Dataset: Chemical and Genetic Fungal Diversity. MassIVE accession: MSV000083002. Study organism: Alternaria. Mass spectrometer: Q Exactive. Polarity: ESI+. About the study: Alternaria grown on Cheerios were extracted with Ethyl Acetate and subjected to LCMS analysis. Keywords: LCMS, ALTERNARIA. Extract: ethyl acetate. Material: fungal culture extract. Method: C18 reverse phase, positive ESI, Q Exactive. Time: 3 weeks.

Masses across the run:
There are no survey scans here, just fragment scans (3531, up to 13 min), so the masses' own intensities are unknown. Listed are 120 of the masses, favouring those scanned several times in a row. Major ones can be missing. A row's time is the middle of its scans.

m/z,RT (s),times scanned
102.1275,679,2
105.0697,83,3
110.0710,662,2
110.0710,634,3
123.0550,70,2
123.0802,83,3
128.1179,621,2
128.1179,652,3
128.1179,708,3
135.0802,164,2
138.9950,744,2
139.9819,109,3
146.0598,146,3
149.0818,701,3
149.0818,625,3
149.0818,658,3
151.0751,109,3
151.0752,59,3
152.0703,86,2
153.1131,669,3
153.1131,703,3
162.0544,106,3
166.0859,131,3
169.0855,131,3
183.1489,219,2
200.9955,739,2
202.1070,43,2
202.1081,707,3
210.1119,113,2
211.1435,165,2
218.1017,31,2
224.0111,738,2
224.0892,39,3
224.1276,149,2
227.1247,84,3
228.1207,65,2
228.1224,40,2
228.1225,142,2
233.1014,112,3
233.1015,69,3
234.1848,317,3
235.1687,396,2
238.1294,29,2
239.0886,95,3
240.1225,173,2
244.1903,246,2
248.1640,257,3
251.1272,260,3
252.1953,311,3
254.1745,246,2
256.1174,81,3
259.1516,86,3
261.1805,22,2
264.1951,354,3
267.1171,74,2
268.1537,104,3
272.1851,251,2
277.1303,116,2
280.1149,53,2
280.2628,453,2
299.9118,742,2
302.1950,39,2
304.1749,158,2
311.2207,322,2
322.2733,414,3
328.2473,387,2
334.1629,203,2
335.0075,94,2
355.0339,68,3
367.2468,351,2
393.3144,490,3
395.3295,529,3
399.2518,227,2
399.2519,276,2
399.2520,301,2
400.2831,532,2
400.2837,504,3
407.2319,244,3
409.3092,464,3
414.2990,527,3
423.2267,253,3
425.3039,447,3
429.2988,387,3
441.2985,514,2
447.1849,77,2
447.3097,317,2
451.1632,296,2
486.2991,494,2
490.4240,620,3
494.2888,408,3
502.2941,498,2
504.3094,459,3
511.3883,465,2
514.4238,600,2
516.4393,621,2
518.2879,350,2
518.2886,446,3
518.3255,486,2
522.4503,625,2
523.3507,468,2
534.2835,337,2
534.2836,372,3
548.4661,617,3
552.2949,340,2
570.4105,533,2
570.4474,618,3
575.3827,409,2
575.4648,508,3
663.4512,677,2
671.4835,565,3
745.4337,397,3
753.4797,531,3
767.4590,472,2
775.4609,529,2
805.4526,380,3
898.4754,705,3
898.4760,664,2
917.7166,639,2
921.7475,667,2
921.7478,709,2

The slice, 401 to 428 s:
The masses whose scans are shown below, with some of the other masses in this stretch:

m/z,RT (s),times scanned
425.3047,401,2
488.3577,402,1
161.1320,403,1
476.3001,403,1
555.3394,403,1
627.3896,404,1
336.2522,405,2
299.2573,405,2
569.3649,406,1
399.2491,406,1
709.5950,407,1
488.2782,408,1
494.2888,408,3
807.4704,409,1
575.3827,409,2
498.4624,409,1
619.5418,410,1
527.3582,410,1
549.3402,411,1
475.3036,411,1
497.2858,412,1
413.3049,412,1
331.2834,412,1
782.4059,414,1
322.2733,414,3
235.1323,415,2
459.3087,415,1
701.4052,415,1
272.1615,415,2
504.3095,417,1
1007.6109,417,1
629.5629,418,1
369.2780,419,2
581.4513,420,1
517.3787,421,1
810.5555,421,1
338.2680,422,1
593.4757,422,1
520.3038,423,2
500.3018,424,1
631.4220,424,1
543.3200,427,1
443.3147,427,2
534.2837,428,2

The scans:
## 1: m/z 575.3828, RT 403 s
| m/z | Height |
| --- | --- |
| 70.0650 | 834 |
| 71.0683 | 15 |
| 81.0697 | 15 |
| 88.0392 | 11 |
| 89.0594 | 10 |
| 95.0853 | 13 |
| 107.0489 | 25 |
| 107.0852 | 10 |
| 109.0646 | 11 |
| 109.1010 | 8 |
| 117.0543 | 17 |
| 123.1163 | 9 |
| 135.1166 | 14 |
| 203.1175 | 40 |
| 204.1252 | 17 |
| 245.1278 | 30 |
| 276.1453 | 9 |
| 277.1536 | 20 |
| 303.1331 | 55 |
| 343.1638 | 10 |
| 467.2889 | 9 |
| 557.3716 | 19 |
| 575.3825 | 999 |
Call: Best ion formula, uncertain: C36H51N2O4+.
Fragment ions: 70.0650 C4H8N+; 203.1175 C12H15N2O+; 303.1331 C16H19N2O4+; 575.3825 C36H51N2O4+ (precursor)

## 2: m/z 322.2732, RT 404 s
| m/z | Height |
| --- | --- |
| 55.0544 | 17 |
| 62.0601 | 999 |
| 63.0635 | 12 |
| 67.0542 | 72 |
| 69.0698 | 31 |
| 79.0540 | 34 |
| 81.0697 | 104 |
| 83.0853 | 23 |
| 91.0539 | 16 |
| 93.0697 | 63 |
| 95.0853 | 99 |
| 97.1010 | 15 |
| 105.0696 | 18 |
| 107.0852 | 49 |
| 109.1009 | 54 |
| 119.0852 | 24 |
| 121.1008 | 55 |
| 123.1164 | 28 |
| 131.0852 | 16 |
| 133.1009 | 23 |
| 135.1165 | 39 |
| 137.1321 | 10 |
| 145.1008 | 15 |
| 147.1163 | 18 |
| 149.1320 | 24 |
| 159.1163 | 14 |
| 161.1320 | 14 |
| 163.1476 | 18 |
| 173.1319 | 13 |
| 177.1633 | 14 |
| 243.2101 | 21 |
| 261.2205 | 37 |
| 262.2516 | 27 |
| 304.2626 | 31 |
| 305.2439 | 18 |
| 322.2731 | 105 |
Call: A weak lead: NAE 18:3, C20H35NO2, [M+H]+.
Fragment ions: 62.0601 C2H8NO+; 67.0542 C5H7+; 81.0697 C6H9+; 93.0697 C7H9+; 95.0853 C7H11+; 107.0852 C8H11+; 109.1009 C8H13+; 121.1008 C9H13+; 322.2731 C20H36NO2+ (precursor)

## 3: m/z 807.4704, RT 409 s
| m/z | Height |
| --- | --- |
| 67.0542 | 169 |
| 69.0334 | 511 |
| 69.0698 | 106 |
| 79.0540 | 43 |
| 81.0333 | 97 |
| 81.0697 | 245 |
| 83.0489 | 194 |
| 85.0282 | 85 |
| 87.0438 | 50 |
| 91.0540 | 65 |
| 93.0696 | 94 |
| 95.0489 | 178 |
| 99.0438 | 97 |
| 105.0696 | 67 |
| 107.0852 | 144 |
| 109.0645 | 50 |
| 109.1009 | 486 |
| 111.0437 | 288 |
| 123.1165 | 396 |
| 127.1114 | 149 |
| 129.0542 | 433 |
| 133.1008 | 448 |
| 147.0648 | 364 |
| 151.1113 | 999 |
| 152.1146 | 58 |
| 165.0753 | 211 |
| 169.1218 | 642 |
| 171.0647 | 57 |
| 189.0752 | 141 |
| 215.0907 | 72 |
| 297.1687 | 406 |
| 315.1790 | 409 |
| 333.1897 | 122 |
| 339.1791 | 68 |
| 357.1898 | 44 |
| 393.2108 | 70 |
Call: Low-mass fragments fit 171.0647 C8H11O4+, 169.1218 C10H17O2+, 165.0753 C6H13O5+, 151.1113 C10H15O+, 147.0648 C6H11O4+, 133.1008 C10H13+, 129.0542 C6H9O3+, 127.1114 C8H15O+, 123.1165 C9H15+, 111.0437 C6H7O2+, 109.1009 C8H13+, 107.0852 C8H11+, 105.0696 C8H9+, 99.0438 C5H7O2+, 95.0489 C6H7O+, 93.0696 C7H9+, 91.0540 C7H7+, 87.0438 C4H7O2+, 85.0282 C4H5O2+, 83.0489 C5H7O+, 81.0697 C6H9+, 81.0333 C5H5O+, 69.0698 C5H9+, 69.0334 C4H5O+, 67.0542 C5H7+.

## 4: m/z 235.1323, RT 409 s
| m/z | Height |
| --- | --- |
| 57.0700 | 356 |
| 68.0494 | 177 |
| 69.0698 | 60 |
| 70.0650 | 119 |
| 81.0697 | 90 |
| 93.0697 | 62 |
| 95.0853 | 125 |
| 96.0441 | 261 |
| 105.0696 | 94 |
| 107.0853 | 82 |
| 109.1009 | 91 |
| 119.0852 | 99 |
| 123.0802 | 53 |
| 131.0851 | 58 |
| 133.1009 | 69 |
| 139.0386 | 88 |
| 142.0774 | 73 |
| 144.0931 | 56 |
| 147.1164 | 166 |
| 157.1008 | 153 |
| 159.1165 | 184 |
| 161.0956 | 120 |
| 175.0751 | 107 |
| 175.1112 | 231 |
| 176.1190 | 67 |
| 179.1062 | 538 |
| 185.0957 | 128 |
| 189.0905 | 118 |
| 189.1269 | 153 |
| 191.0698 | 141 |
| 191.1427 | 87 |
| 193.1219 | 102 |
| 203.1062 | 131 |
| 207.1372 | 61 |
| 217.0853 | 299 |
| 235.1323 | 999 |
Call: Neutral losses: CH4O to 203.1062, CH2O2 to 189.1269, C2H6O to 189.0905, C2H4O2 to 175.1112. Low-mass fragments fit 159.1165 C12H15+, 157.1008 C12H13+, 147.1164 C11H15+, 139.0386 C7H7O3+, 133.1009 C10H13+, 131.0851 C10H11+, 123.0802 C8H11O+, 119.0852 C9H11+, 109.1009 C8H13+, 107.0853 C8H11+, 105.0696 C8H9+, 95.0853 C7H11+, 93.0697 C7H9+, 81.0697 C6H9+, 70.0650 C4H8N+, 69.0698 C5H9+, 68.0494 C4H6N+, 57.0700 C4H9+. Commonly read as 70.0650 (proline immonium), though other structures fit.

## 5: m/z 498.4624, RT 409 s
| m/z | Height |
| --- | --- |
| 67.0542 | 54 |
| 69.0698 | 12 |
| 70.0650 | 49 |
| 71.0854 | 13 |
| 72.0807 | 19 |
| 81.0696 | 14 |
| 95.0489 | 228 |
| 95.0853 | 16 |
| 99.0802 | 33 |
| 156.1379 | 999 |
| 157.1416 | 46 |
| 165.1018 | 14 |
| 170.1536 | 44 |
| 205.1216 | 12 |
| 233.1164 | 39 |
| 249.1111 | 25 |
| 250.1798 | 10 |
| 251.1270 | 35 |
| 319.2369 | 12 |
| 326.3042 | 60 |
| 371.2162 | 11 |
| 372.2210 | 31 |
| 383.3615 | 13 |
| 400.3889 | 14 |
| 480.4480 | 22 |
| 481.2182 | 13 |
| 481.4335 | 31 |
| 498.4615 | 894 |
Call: Likely formula C29H59N3O3 ([M+H]+, ion C29H60N3O3+).
Fragment ions: 67.0542 C5H7+; 70.0650 C4H8N+; 95.0489 C6H7O+; 156.1379 C9H18NO+; 170.1536 C10H20NO+; 326.3042 C20H40NO2+; 498.4615 C29H60N3O3+ (precursor)

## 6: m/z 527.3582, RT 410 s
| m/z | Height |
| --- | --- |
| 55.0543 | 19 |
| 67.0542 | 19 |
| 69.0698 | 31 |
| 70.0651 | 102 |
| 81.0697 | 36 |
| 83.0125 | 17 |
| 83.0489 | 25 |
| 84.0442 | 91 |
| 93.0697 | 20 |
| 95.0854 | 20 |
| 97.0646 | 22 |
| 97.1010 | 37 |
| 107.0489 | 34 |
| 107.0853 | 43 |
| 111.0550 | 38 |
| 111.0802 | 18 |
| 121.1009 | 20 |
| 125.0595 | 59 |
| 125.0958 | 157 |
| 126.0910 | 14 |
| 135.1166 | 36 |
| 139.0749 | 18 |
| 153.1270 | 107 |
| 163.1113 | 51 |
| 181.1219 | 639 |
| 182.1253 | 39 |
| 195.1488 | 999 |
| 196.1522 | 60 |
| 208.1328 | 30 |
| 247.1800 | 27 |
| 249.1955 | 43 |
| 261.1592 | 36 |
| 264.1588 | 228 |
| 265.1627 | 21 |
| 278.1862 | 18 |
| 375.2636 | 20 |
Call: Low-mass fragments fit 163.1113 C11H15O+, 153.1270 C10H17O+, 125.0958 C8H13O+, 125.0595 C7H9O2+, 84.0442 C4H6NO+, 70.0651 C4H8N+. Candidate ion formulas, none certain: C30H47N4O4+ 0.30.

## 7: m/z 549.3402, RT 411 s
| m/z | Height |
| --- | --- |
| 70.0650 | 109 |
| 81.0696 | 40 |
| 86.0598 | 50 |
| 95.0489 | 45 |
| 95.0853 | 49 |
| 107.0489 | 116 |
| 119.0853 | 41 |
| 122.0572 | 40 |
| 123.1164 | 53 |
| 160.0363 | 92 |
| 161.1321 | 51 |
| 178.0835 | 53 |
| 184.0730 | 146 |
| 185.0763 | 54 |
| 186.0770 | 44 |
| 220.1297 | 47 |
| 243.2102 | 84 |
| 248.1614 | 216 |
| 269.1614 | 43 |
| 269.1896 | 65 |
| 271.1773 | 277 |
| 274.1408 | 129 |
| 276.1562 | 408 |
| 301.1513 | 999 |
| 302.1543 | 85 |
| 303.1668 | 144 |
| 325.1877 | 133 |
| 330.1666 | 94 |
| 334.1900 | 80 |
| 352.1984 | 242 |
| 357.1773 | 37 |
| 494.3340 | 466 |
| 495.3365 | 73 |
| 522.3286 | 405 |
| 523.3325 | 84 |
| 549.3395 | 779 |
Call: Neutral losses: HCN to 522.3286. Low-mass fragments fit 161.1321 C12H17+, 123.1164 C9H15+, 107.0489 C7H7O+, 86.0598 C4H8NO+, 70.0650 C4H8N+.

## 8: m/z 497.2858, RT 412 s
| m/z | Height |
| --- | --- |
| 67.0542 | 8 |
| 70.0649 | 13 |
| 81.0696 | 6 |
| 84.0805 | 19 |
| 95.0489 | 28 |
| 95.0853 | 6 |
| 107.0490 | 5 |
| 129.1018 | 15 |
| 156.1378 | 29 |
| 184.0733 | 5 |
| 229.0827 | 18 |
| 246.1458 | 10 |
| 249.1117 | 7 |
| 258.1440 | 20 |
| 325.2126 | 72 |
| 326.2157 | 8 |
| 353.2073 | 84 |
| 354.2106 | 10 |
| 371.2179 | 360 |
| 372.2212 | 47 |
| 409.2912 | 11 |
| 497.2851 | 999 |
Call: Likely formula C28H42O6 ([M+Na]+, ion C28H42NaO6+).
Fragment ions: 95.0489 C6H7O+; 229.0827 C12H14NaO3+; 325.2126 C20H30NaO2+; 353.2073 C21H30NaO3+; 371.2179 C21H32NaO4+; 497.2851 C28H42NaO6+ (precursor)

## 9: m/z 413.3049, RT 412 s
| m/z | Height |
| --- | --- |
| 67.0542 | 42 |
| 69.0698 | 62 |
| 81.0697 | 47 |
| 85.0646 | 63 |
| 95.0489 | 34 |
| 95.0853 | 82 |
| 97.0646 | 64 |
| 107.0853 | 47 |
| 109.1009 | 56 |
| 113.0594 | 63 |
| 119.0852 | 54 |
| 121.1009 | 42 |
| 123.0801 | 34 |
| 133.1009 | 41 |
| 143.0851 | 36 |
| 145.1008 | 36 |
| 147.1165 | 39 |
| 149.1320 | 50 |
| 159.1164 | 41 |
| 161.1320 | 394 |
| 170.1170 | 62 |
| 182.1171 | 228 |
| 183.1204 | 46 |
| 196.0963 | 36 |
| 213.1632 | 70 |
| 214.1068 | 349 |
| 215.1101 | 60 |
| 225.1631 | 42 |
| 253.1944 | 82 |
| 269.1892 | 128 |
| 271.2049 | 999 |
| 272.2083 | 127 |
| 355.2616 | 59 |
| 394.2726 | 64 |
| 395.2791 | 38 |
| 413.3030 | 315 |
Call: Best ion formula, uncertain: C27H41O3+. This scan alone may not settle the call.
Fragment ions: 67.0542 C5H7+; 69.0698 C5H9+; 81.0697 C6H9+; 85.0646 C5H9O+; 95.0853 C7H11+; 97.0646 C6H9O+; 107.0853 C8H11+; 109.1009 C8H13+; 113.0594 C6H9O2+; 119.0852 C9H11+; 121.1009 C9H13+; 133.1009 C10H13+; 149.1320 C11H17+; 159.1164 C12H15+; 161.1320 C12H17+; 213.1632 C16H21+; 225.1631 C17H21+; 253.1944 C19H25+; 269.1892 C19H25O+; 271.2049 C19H27O+; 355.2616 C24H35O2+; 413.3030 C27H41O3+ (precursor)

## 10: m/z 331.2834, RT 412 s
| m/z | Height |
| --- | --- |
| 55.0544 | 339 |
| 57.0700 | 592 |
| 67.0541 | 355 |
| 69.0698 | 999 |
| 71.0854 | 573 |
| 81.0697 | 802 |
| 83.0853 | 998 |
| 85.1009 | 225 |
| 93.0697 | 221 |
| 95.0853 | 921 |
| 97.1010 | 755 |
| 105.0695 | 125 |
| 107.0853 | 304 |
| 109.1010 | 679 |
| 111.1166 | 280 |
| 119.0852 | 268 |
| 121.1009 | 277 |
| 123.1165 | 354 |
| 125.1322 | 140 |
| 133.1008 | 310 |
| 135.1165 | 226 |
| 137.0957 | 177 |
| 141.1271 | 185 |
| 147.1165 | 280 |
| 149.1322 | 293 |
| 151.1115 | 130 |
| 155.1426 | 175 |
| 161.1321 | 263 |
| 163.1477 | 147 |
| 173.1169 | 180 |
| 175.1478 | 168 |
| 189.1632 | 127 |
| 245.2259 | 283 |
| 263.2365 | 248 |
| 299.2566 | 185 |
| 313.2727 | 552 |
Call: Likely formula C19H38O4 ([M+H]+, ion C19H39O4+).
Fragment ions: 55.0544 C4H7+; 57.0700 C4H9+; 67.0541 C5H7+; 69.0698 C5H9+; 71.0854 C5H11+; 81.0697 C6H9+; 83.0853 C6H11+; 85.1009 C6H13+; 93.0697 C7H9+; 95.0853 C7H11+; 97.1010 C7H13+; 105.0695 C8H9+; 107.0853 C8H11+; 109.1010 C8H13+; 111.1166 C8H15+; 119.0852 C9H11+; 121.1009 C9H13+; 123.1165 C9H15+; 125.1322 C9H17+; 133.1008 C10H13+; 135.1165 C10H15+; 137.0957 C9H13O+; 141.1271 C9H17O+; 147.1165 C11H15+; 149.1322 C11H17+; 151.1115 C10H15O+; 155.1426 C10H19O+; 161.1321 C12H17+; 163.1477 C12H19+; 173.1169 C9H17O3+; 175.1478 C13H19+; 245.2259 C18H29+; 263.2365 C18H31O+; 299.2566 C18H35O3+; 313.2727 C19H37O3+
Possible structures for C19H38O4 [M+H]+ (probability): methyl 9,18-dihydroxyoctadecanoate, COC(=O)CCCCCCCC(O)CCCCCCCCCO (18%); methyl 10,18-dihydroxyoctadecanoate, COC(=O)CCCCCCCCC(O)CCCCCCCCO (16%); methyl 9,10-dihydroxyoctadecanoate, CCCCCCCCC(O)C(O)CCCCCCCC(=O)OC (4%); not listed (62%)

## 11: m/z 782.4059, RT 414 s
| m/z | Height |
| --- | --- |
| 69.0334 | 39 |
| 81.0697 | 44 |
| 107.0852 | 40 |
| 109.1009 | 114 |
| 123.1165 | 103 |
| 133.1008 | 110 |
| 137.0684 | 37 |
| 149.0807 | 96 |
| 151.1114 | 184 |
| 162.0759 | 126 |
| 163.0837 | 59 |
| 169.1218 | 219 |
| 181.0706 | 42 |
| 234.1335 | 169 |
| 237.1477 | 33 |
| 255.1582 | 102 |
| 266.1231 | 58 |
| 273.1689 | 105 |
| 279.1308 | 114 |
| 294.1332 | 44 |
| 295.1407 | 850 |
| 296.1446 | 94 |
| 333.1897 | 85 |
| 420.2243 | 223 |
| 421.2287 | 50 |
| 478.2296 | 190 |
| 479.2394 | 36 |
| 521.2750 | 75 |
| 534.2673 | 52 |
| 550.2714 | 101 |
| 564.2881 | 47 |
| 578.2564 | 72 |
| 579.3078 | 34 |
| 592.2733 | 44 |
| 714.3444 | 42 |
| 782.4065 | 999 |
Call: Low-mass fragments fit 169.1218 C10H17O2+, 162.0759 C6H12NO4+, 151.1114 C10H15O+, 149.0807 C6H13O4+, 133.1008 C10H13+, 123.1165 C9H15+, 109.1009 C8H13+, 81.0697 C6H9+.

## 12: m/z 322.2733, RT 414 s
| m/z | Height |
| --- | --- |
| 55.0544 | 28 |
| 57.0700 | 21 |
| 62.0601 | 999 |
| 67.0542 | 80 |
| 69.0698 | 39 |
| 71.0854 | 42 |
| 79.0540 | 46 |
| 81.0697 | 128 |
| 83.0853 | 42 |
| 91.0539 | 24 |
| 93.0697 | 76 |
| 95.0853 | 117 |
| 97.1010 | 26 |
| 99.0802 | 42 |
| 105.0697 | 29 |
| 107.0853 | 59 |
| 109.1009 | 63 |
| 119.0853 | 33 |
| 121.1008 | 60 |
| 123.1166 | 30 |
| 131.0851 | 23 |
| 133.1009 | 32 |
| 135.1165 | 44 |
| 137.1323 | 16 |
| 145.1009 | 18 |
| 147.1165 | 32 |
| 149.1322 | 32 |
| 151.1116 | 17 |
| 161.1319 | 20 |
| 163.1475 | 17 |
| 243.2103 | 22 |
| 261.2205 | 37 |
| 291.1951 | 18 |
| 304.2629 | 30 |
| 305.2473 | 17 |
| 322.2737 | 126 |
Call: A weak lead: NAE 18:3, C20H35NO2, [M+H]+.
Fragment ions: 62.0601 C2H8NO+; 67.0542 C5H7+; 71.0854 C5H11+; 79.0540 C6H7+; 81.0697 C6H9+; 83.0853 C6H11+; 93.0697 C7H9+; 95.0853 C7H11+; 99.0802 C6H11O+; 107.0853 C8H11+; 109.1009 C8H13+; 121.1008 C9H13+; 135.1165 C10H15+; 322.2737 C20H36NO2+ (precursor)

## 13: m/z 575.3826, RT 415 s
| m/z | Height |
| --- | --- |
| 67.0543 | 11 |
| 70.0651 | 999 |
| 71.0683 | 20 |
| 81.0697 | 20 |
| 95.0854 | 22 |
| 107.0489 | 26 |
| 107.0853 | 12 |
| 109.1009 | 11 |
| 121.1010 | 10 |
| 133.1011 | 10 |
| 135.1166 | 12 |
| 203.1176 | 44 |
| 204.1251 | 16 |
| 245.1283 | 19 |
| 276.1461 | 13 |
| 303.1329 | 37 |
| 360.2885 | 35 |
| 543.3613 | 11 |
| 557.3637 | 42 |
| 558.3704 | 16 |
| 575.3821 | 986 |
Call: Best ion formula, uncertain: C36H51N2O4+.
Fragment ions: 70.0651 C4H8N+; 203.1176 C12H15N2O+; 575.3821 C36H51N2O4+ (precursor)

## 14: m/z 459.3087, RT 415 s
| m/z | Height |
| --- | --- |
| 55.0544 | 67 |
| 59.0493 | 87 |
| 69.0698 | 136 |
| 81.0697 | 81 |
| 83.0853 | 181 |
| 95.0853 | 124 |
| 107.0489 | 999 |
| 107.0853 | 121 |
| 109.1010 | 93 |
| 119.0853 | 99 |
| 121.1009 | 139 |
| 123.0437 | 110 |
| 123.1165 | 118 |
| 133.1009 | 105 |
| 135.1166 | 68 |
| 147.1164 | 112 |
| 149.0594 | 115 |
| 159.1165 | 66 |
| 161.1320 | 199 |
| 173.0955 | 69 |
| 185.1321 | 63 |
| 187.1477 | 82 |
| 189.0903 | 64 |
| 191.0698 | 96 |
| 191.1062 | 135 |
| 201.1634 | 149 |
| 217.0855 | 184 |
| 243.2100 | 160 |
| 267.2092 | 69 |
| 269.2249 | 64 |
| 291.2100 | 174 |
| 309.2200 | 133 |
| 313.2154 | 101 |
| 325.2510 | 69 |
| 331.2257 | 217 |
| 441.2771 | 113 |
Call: Best ion formula, uncertain: C28H43O5+.
Fragment ions: 55.0544 C4H7+; 59.0493 C3H7O+; 69.0698 C5H9+; 81.0697 C6H9+; 83.0853 C6H11+; 95.0853 C7H11+; 107.0489 C7H7O+; 107.0853 C8H11+; 109.1010 C8H13+; 119.0853 C9H11+; 121.1009 C9H13+; 123.0437 C7H7O2+; 123.1165 C9H15+; 133.1009 C10H13+; 135.1166 C10H15+; 147.1164 C11H15+; 149.0594 C9H9O2+; 159.1165 C12H15+; 161.1320 C12H17+; 173.0955 C12H13O+; 185.1321 C14H17+; 187.1477 C14H19+; 189.0903 C12H13O2+; 191.0698 C11H11O3+; 191.1062 C12H15O2+; 201.1634 C15H21+; 217.0855 C13H13O3+; 243.2100 C18H27+; 267.2092 C20H27+; 269.2249 C20H29+; 309.2200 C22H29O+; 313.2154 C21H29O2+; 325.2510 C23H33O+; 331.2257 C21H31O3+
Possible structures for C28H42O5 [M+H]+ (probability): Higginsianin D, C=C1CCC2C(C)(CCC=C(C)C)C(O)CCC2(C)C1CC1(C(=O)OC)OC(C)=C(C)C1=O (14%); not listed (86%)

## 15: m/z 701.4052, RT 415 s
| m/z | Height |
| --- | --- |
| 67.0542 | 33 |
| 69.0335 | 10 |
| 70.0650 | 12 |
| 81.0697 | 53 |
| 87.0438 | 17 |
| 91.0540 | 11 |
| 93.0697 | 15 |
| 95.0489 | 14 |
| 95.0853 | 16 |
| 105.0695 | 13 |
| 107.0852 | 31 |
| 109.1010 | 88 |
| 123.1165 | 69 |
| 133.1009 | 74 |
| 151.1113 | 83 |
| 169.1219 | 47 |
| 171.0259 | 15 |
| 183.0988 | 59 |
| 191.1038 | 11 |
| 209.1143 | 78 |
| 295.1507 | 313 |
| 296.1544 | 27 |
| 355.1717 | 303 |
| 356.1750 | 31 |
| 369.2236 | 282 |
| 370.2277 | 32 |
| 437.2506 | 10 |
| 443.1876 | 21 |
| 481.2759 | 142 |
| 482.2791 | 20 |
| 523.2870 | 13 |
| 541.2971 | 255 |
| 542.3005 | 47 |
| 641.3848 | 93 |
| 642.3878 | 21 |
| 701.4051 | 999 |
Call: Neutral losses: C2H4O2 to 641.3848. Low-mass fragments fit 169.1219 C10H17O2+, 151.1113 C10H15O+, 133.1009 C10H13+, 123.1165 C9H15+, 109.1010 C8H13+, 107.0852 C8H11+, 95.0853 C7H11+, 87.0438 C4H7O2+, 81.0697 C6H9+, 67.0542 C5H7+.

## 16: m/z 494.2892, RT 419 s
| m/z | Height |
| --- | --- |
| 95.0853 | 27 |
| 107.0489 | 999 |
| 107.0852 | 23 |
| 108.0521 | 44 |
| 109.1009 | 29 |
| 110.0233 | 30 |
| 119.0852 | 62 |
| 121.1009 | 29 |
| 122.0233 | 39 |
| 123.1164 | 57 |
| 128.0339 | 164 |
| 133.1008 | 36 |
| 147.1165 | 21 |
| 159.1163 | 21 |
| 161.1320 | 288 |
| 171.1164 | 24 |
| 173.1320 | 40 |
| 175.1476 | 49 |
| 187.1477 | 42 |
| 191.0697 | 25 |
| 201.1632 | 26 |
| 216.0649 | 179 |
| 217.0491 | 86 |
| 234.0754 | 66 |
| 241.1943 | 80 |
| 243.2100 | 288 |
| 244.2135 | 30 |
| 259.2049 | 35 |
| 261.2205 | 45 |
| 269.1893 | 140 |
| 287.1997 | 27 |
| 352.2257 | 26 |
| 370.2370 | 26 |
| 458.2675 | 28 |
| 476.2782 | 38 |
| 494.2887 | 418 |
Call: Likely formula C30H39NO5 ([M+H]+, ion C30H40NO5+).
Fragment ions: 107.0489 C7H7O+; 119.0852 C9H11+; 123.1164 C9H15+; 128.0339 C5H6NO3+; 161.1320 C12H17+; 175.1476 C13H19+; 187.1477 C14H19+; 216.0649 C12H10NO3+; 217.0491 C12H9O4+; 234.0754 C12H12NO4+; 241.1943 C18H25+; 243.2100 C18H27+; 261.2205 C18H29O+; 269.1893 C19H25O+; 494.2887 C30H40NO5+ (precursor)
Possible structures for C30H39NO5 [M+H]+ (probability): Pyrrospirone O, CC1CC(C)C2C3Oc4ccc(cc4)CC4(O)CC(=C(O)C5C(C)C6OC6(C)C(C35)C2(C)C1)C(=O)N4 (35%); not listed (65%)

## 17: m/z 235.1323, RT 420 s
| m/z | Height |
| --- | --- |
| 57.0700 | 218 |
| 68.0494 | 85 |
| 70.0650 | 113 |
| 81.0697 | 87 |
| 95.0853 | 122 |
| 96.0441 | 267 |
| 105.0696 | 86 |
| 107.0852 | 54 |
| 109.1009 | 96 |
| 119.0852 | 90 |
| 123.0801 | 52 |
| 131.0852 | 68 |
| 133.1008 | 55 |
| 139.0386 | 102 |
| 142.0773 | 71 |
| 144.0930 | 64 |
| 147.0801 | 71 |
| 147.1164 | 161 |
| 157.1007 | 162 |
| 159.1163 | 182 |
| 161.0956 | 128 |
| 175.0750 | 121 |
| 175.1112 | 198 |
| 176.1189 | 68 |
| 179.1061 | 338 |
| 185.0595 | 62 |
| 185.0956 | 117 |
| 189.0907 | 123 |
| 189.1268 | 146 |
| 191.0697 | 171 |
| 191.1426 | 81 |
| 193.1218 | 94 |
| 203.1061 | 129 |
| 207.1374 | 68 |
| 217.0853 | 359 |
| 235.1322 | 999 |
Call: Neutral losses: CH4O to 203.1061, CH2O2 to 189.1268, C2H6O to 189.0907, C2H4O2 to 175.1112. Low-mass fragments fit 159.1163 C12H15+, 157.1007 C12H13+, 147.1164 C11H15+, 139.0386 C7H7O3+, 133.1008 C10H13+, 131.0852 C10H11+, 123.0801 C8H11O+, 119.0852 C9H11+, 109.1009 C8H13+, 107.0852 C8H11+, 105.0696 C8H9+, 95.0853 C7H11+, 81.0697 C6H9+, 70.0650 C4H8N+, 68.0494 C4H6N+, 57.0700 C4H9+. Commonly read as 70.0650 (proline immonium), though other structures fit.

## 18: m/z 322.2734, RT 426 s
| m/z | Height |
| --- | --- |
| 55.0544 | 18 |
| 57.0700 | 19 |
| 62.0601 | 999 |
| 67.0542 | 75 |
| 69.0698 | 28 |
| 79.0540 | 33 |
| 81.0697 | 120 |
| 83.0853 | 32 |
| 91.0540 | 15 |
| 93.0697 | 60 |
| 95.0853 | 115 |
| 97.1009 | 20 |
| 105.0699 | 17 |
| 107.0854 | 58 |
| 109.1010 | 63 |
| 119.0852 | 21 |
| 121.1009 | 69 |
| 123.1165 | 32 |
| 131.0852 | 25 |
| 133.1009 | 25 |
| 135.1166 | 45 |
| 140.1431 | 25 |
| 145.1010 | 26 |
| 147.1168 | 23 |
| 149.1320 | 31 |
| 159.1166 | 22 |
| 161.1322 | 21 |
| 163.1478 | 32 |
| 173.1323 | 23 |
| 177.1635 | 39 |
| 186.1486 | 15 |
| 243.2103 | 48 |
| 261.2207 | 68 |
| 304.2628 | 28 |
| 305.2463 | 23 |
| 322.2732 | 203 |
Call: A weak lead: NAE 18:3, C20H35NO2, [M+H]+.
Fragment ions: 62.0601 C2H8NO+; 67.0542 C5H7+; 81.0697 C6H9+; 93.0697 C7H9+; 95.0853 C7H11+; 107.0854 C8H11+; 109.1010 C8H13+; 121.1009 C9H13+; 135.1166 C10H15+; 243.2103 C18H27+; 261.2207 C18H29O+; 322.2732 C20H36NO2+ (precursor)

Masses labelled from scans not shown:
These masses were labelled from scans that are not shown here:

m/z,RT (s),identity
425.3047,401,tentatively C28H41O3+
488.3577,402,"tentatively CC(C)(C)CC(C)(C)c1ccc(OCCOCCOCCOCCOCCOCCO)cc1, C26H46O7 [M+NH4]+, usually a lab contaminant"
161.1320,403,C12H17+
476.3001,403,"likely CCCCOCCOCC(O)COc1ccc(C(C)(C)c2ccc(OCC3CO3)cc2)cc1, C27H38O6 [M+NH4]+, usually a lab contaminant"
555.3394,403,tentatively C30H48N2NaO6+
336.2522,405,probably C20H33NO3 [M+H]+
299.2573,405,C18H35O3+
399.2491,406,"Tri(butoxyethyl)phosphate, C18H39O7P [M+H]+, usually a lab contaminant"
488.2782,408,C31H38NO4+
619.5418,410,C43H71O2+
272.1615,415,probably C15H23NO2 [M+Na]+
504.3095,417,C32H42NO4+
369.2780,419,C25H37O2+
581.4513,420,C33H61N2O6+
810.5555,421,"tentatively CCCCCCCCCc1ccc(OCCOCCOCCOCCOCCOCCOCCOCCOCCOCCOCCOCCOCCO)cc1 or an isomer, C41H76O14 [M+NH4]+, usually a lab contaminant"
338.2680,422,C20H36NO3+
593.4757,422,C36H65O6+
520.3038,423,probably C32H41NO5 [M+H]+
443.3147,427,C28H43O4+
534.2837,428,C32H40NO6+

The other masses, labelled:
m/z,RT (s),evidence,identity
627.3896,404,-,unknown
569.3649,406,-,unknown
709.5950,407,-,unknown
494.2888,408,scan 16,probably C30H39NO5 [M+H]+
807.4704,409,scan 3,unknown
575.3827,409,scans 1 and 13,tentatively C36H51N2O4+
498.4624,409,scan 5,probably C29H59N3O3 [M+H]+
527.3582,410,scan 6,unknown
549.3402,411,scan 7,unknown
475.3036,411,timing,probably [M+H]+ of the molecule that gives 497.2858 (C28H42O6)
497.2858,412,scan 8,probably C28H42O6 [M+Na]+
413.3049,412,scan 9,tentatively C27H41O3+
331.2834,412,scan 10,probably C19H38O4 [M+H]+
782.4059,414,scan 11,unknown
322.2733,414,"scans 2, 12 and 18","tentatively NAE 18:3, C20H35NO2 [M+H]+"
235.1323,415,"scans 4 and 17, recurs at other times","unknown (perhaps background, or a peak's tail)"
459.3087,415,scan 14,tentatively C28H43O5+
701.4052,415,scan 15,unknown
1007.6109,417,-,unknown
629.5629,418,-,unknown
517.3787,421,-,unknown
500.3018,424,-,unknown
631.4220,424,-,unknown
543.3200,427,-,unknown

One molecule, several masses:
- At 412 s, 2 masses probably come from one molecule, C28H42O6: 497.2858 [M+Na]+ and 475.3036 [M+H]+.